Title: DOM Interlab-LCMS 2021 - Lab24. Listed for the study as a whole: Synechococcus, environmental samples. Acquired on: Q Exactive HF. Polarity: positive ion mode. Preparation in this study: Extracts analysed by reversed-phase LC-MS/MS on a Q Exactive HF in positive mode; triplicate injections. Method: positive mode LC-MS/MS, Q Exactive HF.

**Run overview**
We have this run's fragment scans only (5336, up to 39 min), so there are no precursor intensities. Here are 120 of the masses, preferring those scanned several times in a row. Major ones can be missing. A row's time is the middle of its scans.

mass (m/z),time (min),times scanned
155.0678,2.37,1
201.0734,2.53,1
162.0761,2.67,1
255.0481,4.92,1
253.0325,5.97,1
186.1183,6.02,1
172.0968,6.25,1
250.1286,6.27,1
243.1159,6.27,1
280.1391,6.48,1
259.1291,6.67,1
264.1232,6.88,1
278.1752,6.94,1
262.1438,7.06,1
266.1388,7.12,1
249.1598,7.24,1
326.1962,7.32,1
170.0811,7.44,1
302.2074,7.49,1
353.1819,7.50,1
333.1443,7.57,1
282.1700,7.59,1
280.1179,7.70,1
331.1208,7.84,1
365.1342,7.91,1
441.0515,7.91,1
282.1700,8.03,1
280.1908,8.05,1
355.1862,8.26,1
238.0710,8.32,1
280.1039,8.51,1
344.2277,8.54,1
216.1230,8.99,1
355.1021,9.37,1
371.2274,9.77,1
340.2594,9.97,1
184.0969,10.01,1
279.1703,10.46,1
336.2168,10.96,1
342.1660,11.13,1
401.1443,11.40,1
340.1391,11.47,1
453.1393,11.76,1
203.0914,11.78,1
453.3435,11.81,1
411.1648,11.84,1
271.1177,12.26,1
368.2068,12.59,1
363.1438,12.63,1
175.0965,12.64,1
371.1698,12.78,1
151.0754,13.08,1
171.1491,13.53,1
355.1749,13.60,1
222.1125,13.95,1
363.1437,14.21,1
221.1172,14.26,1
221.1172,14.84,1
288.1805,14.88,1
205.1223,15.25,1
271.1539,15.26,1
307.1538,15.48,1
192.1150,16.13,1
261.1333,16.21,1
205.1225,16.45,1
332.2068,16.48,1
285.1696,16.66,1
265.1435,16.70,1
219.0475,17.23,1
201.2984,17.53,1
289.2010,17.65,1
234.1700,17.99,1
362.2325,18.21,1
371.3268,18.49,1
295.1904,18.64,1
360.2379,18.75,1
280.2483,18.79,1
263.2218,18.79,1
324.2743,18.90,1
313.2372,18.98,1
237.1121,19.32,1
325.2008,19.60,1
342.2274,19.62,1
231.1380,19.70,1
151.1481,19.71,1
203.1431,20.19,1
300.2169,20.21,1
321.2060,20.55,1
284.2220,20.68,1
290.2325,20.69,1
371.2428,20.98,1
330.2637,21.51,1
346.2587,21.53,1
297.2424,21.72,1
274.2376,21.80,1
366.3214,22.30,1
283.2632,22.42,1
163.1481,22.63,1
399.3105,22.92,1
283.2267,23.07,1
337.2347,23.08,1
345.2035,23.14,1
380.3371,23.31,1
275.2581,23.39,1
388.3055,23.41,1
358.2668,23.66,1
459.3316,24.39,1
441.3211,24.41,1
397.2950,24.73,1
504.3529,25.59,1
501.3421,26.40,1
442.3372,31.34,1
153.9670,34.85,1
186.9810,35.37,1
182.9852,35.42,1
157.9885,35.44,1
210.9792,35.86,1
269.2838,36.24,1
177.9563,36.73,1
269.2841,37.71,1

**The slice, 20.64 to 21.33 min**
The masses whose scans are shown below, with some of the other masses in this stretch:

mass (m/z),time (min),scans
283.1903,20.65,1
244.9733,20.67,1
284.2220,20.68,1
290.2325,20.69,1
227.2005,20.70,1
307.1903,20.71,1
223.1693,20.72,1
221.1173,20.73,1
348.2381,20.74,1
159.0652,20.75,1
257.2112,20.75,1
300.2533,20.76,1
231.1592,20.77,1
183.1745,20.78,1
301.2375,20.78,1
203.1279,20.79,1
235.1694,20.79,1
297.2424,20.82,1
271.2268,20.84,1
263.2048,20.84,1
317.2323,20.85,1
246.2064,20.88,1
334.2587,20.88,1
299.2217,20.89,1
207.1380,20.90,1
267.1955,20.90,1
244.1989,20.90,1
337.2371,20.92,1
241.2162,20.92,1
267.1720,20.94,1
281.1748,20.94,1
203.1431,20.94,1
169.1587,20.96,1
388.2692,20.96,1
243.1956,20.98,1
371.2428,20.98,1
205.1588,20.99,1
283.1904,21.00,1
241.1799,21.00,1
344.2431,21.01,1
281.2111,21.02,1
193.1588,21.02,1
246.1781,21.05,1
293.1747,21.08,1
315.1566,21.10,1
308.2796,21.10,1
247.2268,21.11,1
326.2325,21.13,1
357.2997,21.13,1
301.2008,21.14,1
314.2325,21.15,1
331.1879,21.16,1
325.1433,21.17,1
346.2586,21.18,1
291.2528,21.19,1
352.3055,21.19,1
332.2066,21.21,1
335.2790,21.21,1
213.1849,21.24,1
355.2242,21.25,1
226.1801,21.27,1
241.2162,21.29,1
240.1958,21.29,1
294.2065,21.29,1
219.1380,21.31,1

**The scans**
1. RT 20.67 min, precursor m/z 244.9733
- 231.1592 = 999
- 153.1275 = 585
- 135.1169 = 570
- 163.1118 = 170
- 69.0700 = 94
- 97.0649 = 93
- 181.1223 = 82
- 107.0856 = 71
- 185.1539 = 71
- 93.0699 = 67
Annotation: No confident match or formula.

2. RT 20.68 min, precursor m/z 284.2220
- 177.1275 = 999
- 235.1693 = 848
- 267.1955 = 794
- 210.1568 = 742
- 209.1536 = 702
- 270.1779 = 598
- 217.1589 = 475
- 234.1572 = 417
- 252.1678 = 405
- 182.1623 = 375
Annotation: Likely formula C16H26O3 ([M+NH4]+, ion C16H30NO3+).

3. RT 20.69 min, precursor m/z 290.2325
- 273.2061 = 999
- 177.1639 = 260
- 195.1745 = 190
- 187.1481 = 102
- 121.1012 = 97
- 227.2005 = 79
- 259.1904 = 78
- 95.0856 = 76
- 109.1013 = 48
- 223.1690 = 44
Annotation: [M+NH4]+ of C15H28O4; a weak lead is 14-methoxy-14-oxotetradecanoic acid, COC(=O)CCCCCCCCCCCCC(=O)O or something close to it. Estimated probability 0.51.
Candidates for C15H28O4 [M+NH4]+, with the chance of each:
  14-methoxy-14-oxotetradecanoic acid, COC(=O)CCCCCCCCCCCCC(=O)O, p=27%
  Pentadecanedioic acid, O=C(O)CCCCCCCCCCCCCC(=O)O, p=5%
  none of these, p=68%
Fragment ions:
  273.2061 C15H29O4+
  259.1904 C14H27O4+
  227.2005 C14H27O2+
  223.1690 C14H23O2+
  195.1745 C13H23O+
  187.1481 C14H19+
  177.1639 C13H21+
  121.1012 C9H13+
  109.1013 C8H13+
  95.0856 C7H11+

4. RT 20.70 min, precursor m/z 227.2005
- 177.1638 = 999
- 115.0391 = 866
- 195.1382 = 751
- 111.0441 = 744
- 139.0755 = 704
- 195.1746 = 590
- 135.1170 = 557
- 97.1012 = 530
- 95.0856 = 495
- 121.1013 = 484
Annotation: Tentatively the lipid FA 13:1 methyl ester (C14H26O2, [M+H]+). Estimated probability 0.52.
Fragment ions:
  195.1746 C13H23O+
  177.1638 C13H21+
  121.1013 C9H13+
  97.1012 C7H13+
  95.0856 C7H11+

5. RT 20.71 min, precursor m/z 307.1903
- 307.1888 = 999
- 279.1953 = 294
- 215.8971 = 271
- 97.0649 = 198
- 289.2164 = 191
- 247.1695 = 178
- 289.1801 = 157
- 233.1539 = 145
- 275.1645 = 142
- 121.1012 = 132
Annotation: Mass differences fit H2O to 289.1801, CO to 279.1953, CH4O to 275.1645, C2H4O2 to 247.1695. Low-mass fragments fit 121.1012 C9H13+, 97.0649 C6H9O+.

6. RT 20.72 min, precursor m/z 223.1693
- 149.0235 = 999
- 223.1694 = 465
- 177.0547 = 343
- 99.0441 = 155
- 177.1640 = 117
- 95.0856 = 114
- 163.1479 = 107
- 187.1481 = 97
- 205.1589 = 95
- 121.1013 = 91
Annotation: Composition C14H23O2+; not identified further. Some main peaks are unassigned, so the spectrum may be mixed.

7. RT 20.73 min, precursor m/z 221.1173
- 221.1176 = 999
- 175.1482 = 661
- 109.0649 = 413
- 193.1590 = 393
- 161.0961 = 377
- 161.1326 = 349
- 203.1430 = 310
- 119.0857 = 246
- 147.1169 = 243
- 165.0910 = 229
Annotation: Composition C13H17O3+; not identified further. Estimated probability 1.00.
Fragment ions:
  221.1176 C13H17O3+ precursor
  165.0910 C10H13O2+
  161.0961 C11H13O+
  147.1169 C11H15+
  119.0857 C9H11+
  109.0649 C7H9O+

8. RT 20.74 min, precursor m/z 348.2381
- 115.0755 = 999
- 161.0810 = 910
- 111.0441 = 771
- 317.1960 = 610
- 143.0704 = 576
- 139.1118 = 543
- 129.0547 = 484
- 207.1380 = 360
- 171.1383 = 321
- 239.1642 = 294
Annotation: Likely formula C17H30O6 ([M+NH4]+, ion C17H34NO6+). Estimated probability 0.97.
Fragment ions:
  317.1960 C16H29O6+
  239.1642 C14H23O3+
  171.1383 C10H19O2+
  161.0810 C7H13O4+
  143.0704 C7H11O3+
  139.1118 C9H15O+
  129.0547 C6H9O3+
  115.0755 C6H11O2+
  111.0441 C6H7O2+

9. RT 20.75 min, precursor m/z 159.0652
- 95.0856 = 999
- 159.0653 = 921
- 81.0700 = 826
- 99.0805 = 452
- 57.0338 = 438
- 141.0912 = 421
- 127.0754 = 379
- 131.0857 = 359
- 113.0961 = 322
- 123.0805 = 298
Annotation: Likely formula C7H10O4 ([M+H]+, ion C7H11O4+).

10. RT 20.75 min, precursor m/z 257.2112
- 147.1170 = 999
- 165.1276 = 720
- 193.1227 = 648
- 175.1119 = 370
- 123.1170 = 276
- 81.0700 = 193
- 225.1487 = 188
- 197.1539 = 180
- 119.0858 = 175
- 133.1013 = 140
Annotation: Likely formula C15H28O3 ([M+H]+, ion C15H29O3+). Some main peaks are unassigned, so the spectrum may be mixed.

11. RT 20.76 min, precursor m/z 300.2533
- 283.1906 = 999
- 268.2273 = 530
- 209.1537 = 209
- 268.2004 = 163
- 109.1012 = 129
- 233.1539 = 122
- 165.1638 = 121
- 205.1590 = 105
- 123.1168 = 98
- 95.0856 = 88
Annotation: Tentative composition C17H34NO3+. Some main peaks are unassigned, so the spectrum may be mixed.

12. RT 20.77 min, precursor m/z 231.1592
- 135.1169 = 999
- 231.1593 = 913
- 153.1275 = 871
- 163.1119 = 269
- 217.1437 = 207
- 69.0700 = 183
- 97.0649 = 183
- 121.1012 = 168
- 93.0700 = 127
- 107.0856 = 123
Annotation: [M+H]+ of C12H22O4; a weak lead is 11-methoxy-11-oxoundecanoic acid, COC(=O)CCCCCCCCCC(=O)O or something close to it. Estimated probability 0.51.
Candidates for C12H22O4 [M+H]+, with the chance of each:
  11-methoxy-11-oxoundecanoic acid, COC(=O)CCCCCCCCCC(=O)O, p=18%
  Dodecanedioic acid, O=C(O)CCCCCCCCCCC(=O)O, p=13%
  none of these, p=69%
Fragment ions:
  231.1593 C12H23O4+ precursor
  217.1437 C11H21O4+
  163.1119 C11H15O+
  153.1275 C10H17O+
  135.1169 C10H15+
  121.1012 C9H13+
  107.0856 C8H11+
  97.0649 C6H9O+
  93.0700 C7H9+
  69.0700 C5H9+

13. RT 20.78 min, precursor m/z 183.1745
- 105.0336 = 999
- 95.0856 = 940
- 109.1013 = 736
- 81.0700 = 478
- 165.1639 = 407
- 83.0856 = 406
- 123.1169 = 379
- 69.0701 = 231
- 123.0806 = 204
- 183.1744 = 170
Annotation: Likely formula C12H22O ([M+H]+, ion C12H23O+). Estimated probability 1.00.
Fragment ions:
  183.1744 C12H23O+ precursor
  165.1639 C12H21+
  123.1169 C9H15+
  109.1013 C8H13+
  95.0856 C7H11+
  83.0856 C6H11+
  81.0700 C6H9+
  69.0701 C5H9+

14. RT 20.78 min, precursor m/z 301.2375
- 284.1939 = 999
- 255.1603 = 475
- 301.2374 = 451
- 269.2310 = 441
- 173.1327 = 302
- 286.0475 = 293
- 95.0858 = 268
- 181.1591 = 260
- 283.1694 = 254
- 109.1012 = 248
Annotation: Composition C17H33O4+; not identified further. This scan alone may not settle the call.

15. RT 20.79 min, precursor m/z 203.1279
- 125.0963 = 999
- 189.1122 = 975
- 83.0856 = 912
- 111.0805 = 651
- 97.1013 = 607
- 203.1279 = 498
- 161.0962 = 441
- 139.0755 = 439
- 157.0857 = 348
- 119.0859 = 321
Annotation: Likely Sebacic acid, O=C(O)CCCCCCCCC(=O)O or a close isomer (C10H18O4, [M+H]+). Estimated probability 0.70.
Candidates for C10H18O4 [M+H]+, with the chance of each:
  Sebacic acid, O=C(O)CCCCCCCCC(=O)O, p=18%
  COC(=O)CCCCCCCC(=O)O, p=5%
  none of these, p=77%
Fragment ions:
  203.1279 C10H19O4+ precursor
  189.1122 C9H17O4+
  157.0857 C8H13O3+
  139.0755 C8H11O2+
  125.0963 C8H13O+
  119.0859 C9H11+
  111.0805 C7H11O+
  97.1013 C7H13+
  83.0856 C6H11+

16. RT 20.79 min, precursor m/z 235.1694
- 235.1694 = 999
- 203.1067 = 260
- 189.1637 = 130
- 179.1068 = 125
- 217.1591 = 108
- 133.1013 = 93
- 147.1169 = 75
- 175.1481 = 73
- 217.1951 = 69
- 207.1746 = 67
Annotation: Composition C15H23O2+; not identified further. Estimated probability 1.00.
Candidates for C15H22O2 [M+H]+, with the chance of each:
  Valerenic acid, CC(=CC1CCC(C)C2CCC(C)=C12)C(=O)O, p=45%
  CC1CCC2C(C(=O)O)=CC3CC(C)(C)CC132, p=5%
  CC1=C2CCC(C(=O)O)C23CCC(C3)C1(C)C, p=4%
  none of these, p=46%
Fragment ions:
  235.1694 C15H23O2+ precursor
  217.1591 C15H21O+
  207.1746 C14H23O+
  189.1637 C14H21+
  179.1068 C11H15O2+
  175.1481 C13H19+
  147.1169 C11H15+
  133.1013 C10H13+

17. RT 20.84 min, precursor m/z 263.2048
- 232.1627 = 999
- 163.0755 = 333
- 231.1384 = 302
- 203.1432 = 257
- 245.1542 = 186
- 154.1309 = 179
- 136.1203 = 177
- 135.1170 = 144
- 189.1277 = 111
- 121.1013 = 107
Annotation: Mass differences fit CH5N to 232.1627.

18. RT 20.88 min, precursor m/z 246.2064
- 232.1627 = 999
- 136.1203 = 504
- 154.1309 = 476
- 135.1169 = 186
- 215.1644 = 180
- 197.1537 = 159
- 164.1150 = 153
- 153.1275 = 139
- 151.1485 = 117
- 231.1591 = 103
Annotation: Likely formula C13H24O3 ([M+NH4]+, ion C13H28NO3+). Some main peaks are unassigned, so the spectrum may be mixed.

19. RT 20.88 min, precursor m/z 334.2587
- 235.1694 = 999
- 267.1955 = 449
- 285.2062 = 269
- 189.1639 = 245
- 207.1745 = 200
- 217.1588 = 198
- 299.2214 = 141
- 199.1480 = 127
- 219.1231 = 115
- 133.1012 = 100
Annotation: Likely formula C17H32O5 ([M+NH4]+, ion C17H36NO5+). Estimated probability 0.98.
Fragment ions:
  299.2214 C17H31O4+
  285.2062 C16H29O4+
  267.1955 C16H27O3+
  235.1694 C15H23O2+
  219.1231 C10H19O5+
  217.1588 C15H21O+
  207.1745 C14H23O+
  189.1639 C14H21+
  133.1012 C10H13+

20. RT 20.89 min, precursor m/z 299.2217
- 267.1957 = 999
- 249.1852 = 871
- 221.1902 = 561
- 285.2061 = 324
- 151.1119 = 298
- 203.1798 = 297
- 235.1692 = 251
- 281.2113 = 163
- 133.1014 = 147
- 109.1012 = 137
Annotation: Tentatively the lipid FA 16:2;O2 methyl ester (C17H30O4, [M+H]+). Estimated probability 0.53.
Fragment ions:
  285.2061 C16H29O4+
  281.2113 C17H29O3+
  267.1957 C16H27O3+
  249.1852 C16H25O2+
  235.1692 C15H23O2+
  221.1902 C15H25O+
  203.1798 C15H23+
  151.1119 C10H15O+
  133.1014 C10H13+
  109.1012 C8H13+

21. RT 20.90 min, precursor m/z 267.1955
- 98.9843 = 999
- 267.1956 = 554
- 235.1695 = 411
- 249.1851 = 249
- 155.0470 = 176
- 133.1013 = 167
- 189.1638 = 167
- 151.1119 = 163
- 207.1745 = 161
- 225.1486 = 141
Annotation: Composition C16H27O3+; not identified further. Estimated probability 1.00.
Fragment ions:
  267.1956 C16H27O3+ precursor
  249.1851 C16H25O2+
  235.1695 C15H23O2+
  225.1486 C13H21O3+
  207.1745 C14H23O+
  189.1638 C14H21+
  151.1119 C10H15O+
  133.1013 C10H13+

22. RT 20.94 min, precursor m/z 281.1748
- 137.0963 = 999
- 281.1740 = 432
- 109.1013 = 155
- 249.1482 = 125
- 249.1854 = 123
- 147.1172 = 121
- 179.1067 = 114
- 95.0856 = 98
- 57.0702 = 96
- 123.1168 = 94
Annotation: Composition C16H25O4+; not identified further. Estimated probability 0.99.
Fragment ions:
  281.1740 C16H25O4+ precursor
  249.1482 C15H21O3+
  179.1067 C11H15O2+
  147.1172 C11H15+
  137.0963 C9H13O+
  123.1168 C9H15+
  109.1013 C8H13+
  95.0856 C7H11+
  57.0702 C4H9+

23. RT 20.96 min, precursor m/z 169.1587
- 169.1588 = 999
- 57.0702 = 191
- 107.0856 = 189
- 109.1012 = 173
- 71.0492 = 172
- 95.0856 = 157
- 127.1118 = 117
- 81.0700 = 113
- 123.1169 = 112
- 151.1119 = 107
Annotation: Composition C11H21O+; not identified further. Estimated probability 1.00.
Fragment ions:
  169.1588 C11H21O+ precursor
  127.1118 C8H15O+
  123.1169 C9H15+
  109.1012 C8H13+
  107.0856 C8H11+
  95.0856 C7H11+
  81.0700 C6H9+
  71.0492 C4H7O+
  57.0702 C4H9+

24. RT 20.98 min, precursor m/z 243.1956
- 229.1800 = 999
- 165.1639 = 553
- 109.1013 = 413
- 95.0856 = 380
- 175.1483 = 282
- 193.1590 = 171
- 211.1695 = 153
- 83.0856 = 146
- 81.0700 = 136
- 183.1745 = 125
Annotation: Likely formula C14H26O3 ([M+H]+, ion C14H27O3+). Estimated probability 0.99.
Candidates for C14H26O3 [M+H]+, with the chance of each:
  methyl 11-oxotridecanoate, CCC(=O)CCCCCCCCCC(=O)OC, p=14%
  none of these, p=86%
Fragment ions:
  229.1800 C13H25O3+
  211.1695 C13H23O2+
  193.1590 C13H21O+
  183.1745 C12H23O+
  175.1483 C13H19+
  165.1639 C12H21+
  109.1013 C8H13+
  95.0856 C7H11+
  83.0856 C6H11+
  81.0700 C6H9+

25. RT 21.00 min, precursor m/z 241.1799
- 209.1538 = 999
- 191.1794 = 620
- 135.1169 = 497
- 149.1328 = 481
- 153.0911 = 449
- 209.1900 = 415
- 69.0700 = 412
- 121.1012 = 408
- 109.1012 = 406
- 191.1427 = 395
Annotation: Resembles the [M+H]+ spectrum of FA 14:1 (m/z 227.2006); the precursor differs by +O -H2. That gives C14H24O3 ([M+H]+). Treat the relationship as a lead only.
Fragment ions:
  153.0911 C9H13O2+
  149.1328 C11H17+
  135.1169 C10H15+
  121.1012 C9H13+
  109.1012 C8H13+
  69.0700 C5H9+

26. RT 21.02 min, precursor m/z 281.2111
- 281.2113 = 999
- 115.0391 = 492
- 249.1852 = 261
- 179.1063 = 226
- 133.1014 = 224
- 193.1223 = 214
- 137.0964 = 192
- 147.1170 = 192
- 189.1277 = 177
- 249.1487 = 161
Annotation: Composition C17H29O3+; not identified further. Estimated probability 1.00.
Fragment ions:
  281.2113 C17H29O3+ precursor
  249.1852 C16H25O2+
  193.1223 C12H17O2+
  179.1063 C11H15O2+
  147.1170 C11H15+
  137.0964 C9H13O+
  133.1014 C10H13+
  115.0391 C5H7O3+

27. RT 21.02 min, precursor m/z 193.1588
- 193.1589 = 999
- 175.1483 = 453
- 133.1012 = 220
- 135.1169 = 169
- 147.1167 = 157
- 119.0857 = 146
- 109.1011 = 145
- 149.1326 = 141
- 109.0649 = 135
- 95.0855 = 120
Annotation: Composition C13H21O+; not identified further. Estimated probability 1.00.
Fragment ions:
  193.1589 C13H21O+ precursor
  175.1483 C13H19+
  149.1326 C11H17+
  147.1167 C11H15+
  135.1169 C10H15+
  133.1012 C10H13+
  119.0857 C9H11+
  109.1011 C8H13+
  109.0649 C7H9O+
  95.0855 C7H11+

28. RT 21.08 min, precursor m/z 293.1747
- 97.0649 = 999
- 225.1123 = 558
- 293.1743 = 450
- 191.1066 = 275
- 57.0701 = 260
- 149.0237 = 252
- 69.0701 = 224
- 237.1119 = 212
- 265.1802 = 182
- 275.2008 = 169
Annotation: Composition C17H25O4+; not identified further. Estimated probability 1.00.
Fragment ions:
  293.1743 C17H25O4+ precursor
  265.1802 C16H25O3+
  237.1119 C13H17O4+
  225.1123 C12H17O4+
  191.1066 C12H15O2+
  149.0237 C8H5O3+
  97.0649 C6H9O+
  69.0701 C5H9+
  57.0701 C4H9+

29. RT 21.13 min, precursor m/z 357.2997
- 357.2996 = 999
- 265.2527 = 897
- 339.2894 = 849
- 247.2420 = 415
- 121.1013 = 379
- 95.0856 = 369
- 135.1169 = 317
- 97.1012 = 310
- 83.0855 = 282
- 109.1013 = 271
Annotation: C21H40O4, seen as [M+H]+: MG 18:1.
Fragment ions:
  357.2996 C21H41O4+ precursor
  339.2894 C21H39O3+
  265.2527 C18H33O+
  247.2420 C18H31+
  135.1169 C10H15+
  121.1013 C9H13+
  109.1013 C8H13+
  97.1012 C7H13+
  95.0856 C7H11+
  83.0855 C6H11+

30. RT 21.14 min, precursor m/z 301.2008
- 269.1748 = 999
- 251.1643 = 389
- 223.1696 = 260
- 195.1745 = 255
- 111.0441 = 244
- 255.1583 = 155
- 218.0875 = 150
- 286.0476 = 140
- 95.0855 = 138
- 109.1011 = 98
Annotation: Likely formula C16H28O5 ([M+H]+, ion C16H29O5+). Estimated probability 0.86.
Fragment ions:
  269.1748 C15H25O4+
  255.1583 C14H23O4+
  251.1643 C15H23O3+
  223.1696 C14H23O2+
  195.1745 C13H23O+
  111.0441 C6H7O2+
  109.1011 C8H13+
  95.0855 C7H11+

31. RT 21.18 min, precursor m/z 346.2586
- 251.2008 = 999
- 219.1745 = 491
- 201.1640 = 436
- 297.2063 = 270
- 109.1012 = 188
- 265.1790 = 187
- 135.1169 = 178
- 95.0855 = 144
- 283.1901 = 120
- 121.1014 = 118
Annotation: Composition C18H36NO5+; not identified further. Estimated probability 1.00.
Fragment ions:
  297.2063 C17H29O4+
  283.1901 C16H27O4+
  251.2008 C16H27O2+
  219.1745 C15H23O+
  201.1640 C15H21+
  135.1169 C10H15+
  121.1014 C9H13+
  109.1012 C8H13+
  95.0855 C7H11+

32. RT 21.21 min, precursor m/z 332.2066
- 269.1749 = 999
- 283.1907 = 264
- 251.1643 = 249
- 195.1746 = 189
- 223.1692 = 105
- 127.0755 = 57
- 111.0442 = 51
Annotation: Likely formula C16H26O6 ([M+NH4]+, ion C16H30NO6+). Estimated probability 0.78.
Fragment ions:
  269.1749 C15H25O4+
  251.1643 C15H23O3+
  223.1692 C14H23O2+
  195.1746 C13H23O+
  127.0755 C7H11O2+
  111.0442 C6H7O2+

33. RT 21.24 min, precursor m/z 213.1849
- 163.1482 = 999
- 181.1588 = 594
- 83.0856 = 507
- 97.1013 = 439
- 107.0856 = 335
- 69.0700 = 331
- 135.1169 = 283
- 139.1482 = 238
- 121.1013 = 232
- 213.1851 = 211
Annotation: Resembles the [M+H-H2O]+ spectrum of 12-Hydroxy lauric acid (O=C(O)CCCCCCCCCCCO, m/z 199.1693); the precursor differs by +CH2. Ion formula C13H25O2+. Probably one more CH2 (methylated form or homolog); the site is not known. The scaffold is a hypothesis.
Fragment ions:
  213.1851 C13H25O2+ precursor
  181.1588 C12H21O+
  163.1482 C12H19+
  139.1482 C10H19+
  135.1169 C10H15+
  107.0856 C8H11+
  97.1013 C7H13+
  83.0856 C6H11+
  69.0700 C5H9+

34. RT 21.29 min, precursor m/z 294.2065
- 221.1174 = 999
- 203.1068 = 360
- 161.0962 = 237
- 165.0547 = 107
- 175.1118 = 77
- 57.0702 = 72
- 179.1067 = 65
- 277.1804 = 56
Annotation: Composition C17H28NO3+; not identified further. Estimated probability 1.00.
Fragment ions:
  277.1804 C17H25O3+
  221.1174 C13H17O3+
  179.1067 C11H15O2+
  175.1118 C12H15O+
  165.0547 C9H9O3+
  161.0962 C11H13O+
  57.0702 C4H9+

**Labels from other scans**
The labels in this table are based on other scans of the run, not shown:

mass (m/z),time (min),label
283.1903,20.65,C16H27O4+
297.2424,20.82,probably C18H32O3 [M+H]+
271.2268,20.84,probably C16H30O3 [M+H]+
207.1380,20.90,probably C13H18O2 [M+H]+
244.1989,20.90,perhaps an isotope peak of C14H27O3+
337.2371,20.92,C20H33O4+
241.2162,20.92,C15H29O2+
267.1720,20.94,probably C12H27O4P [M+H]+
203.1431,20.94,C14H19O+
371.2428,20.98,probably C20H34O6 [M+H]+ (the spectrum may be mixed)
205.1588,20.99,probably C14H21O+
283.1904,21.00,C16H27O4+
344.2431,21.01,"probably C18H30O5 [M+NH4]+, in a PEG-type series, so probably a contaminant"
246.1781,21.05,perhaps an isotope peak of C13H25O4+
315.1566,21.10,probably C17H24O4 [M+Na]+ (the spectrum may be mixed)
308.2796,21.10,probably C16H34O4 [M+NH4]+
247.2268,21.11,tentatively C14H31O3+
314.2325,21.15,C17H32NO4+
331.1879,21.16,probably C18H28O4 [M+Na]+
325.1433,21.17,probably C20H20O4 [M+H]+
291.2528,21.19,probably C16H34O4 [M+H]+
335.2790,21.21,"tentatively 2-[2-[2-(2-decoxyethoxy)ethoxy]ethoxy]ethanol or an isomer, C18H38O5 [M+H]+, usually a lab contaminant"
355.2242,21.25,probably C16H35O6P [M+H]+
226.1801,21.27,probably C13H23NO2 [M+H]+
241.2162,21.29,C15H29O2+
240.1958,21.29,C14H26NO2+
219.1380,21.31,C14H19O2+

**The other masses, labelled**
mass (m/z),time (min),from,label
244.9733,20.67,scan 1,unlabelled
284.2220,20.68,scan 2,probably C16H26O3 [M+NH4]+
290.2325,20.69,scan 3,"tentatively 14-methoxy-14-oxotetradecanoic acid or an isomer, C15H28O4 [M+NH4]+"
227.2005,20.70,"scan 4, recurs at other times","tentatively FA 13:1 methyl ester, C14H26O2 [M+H]+ (perhaps background, or a peak's tail)"
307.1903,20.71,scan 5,unlabelled
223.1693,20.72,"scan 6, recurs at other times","probably C14H23O2+ (the spectrum may be mixed) (perhaps background, or a peak's tail)"
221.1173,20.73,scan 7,C13H17O3+
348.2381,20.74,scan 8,probably C17H30O6 [M+NH4]+
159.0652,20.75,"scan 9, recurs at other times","probably C7H10O4 [M+H]+ (perhaps background, or a peak's tail)"
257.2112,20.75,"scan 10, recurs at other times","probably C15H28O3 [M+H]+ (the spectrum may be mixed) (perhaps background, or a peak's tail)"
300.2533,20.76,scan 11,tentatively C17H34NO3+ (the spectrum may be mixed)
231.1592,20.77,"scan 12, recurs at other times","tentatively 11-methoxy-11-oxoundecanoic acid or an isomer, C12H22O4 [M+H]+ (perhaps background, or a peak's tail)"
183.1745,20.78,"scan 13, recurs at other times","probably C12H22O [M+H]+ (perhaps background, or a peak's tail)"
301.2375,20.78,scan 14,probably C17H33O4+
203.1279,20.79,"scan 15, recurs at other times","likely Sebacic acid or an isomer, C10H18O4 [M+H]+ (perhaps background, or a peak's tail)"
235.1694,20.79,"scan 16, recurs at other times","C15H23O2+ (perhaps background, or a peak's tail)"
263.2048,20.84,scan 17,unlabelled
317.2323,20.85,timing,probably [M+H]+ of the molecule that gives 334.2587 (C17H32O5)
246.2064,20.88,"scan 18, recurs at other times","probably C13H24O3 [M+NH4]+ (the spectrum may be mixed) (perhaps background, or a peak's tail)"
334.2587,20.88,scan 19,probably C17H32O5 [M+NH4]+
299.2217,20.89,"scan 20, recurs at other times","tentatively FA 16:2;O2 methyl ester, C17H30O4 [M+H]+ (perhaps background, or a peak's tail)"
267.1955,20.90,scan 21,C16H27O3+
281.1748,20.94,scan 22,C16H25O4+
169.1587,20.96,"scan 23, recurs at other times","C11H21O+ (perhaps background, or a peak's tail)"
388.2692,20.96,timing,probably [M+NH4]+ of the molecule that gives 371.2428 (C20H34O6)
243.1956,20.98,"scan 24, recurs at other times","probably C14H26O3 [M+H]+ (perhaps background, or a peak's tail)"
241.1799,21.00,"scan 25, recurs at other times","probably C14H24O3 [M+H]+ (perhaps background, or a peak's tail)"
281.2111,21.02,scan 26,C17H29O3+
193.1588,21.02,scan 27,C13H21O+
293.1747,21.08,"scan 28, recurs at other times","C17H25O4+ (perhaps background, or a peak's tail)"
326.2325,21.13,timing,probably [M+NH4]+ of the molecule that gives 331.1879 (C18H28O4)
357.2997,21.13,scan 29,"putatively MG 18:1, C21H40O4 [M+H]+"
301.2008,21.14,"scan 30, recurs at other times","probably C16H28O5 [M+H]+ (perhaps background, or a peak's tail)"
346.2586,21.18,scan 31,C18H36NO5+
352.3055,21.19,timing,"probably [M+NH4]+ of the molecule that gives 335.2790 (C18H38O5), usually a lab contaminant"
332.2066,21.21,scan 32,probably C16H26O6 [M+NH4]+
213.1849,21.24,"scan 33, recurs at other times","C13H25O2+ (perhaps background, or a peak's tail)"
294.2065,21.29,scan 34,C17H28NO3+

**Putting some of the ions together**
- At 20.88 min, 2 masses probably come from one molecule, C17H32O5: 334.2587 [M+NH4]+ and 317.2323 [M+H]+.
- At 20.98 min, 2 masses probably come from one molecule, C20H34O6: 371.2428 [M+H]+ and 388.2692 [M+NH4]+.
- At 21.16 min, 2 masses probably come from one molecule, C18H28O4: 331.1879 [M+Na]+ and 326.2325 [M+NH4]+.
- At 21.21 min, 2 masses probably come from one molecule, tentatively 2-[2-[2-(2-decoxyethoxy)ethoxy]ethoxy]ethanol or an isomer (C18H38O5), usually a lab contaminant: 335.2790 [M+H]+ and 352.3055 [M+NH4]+.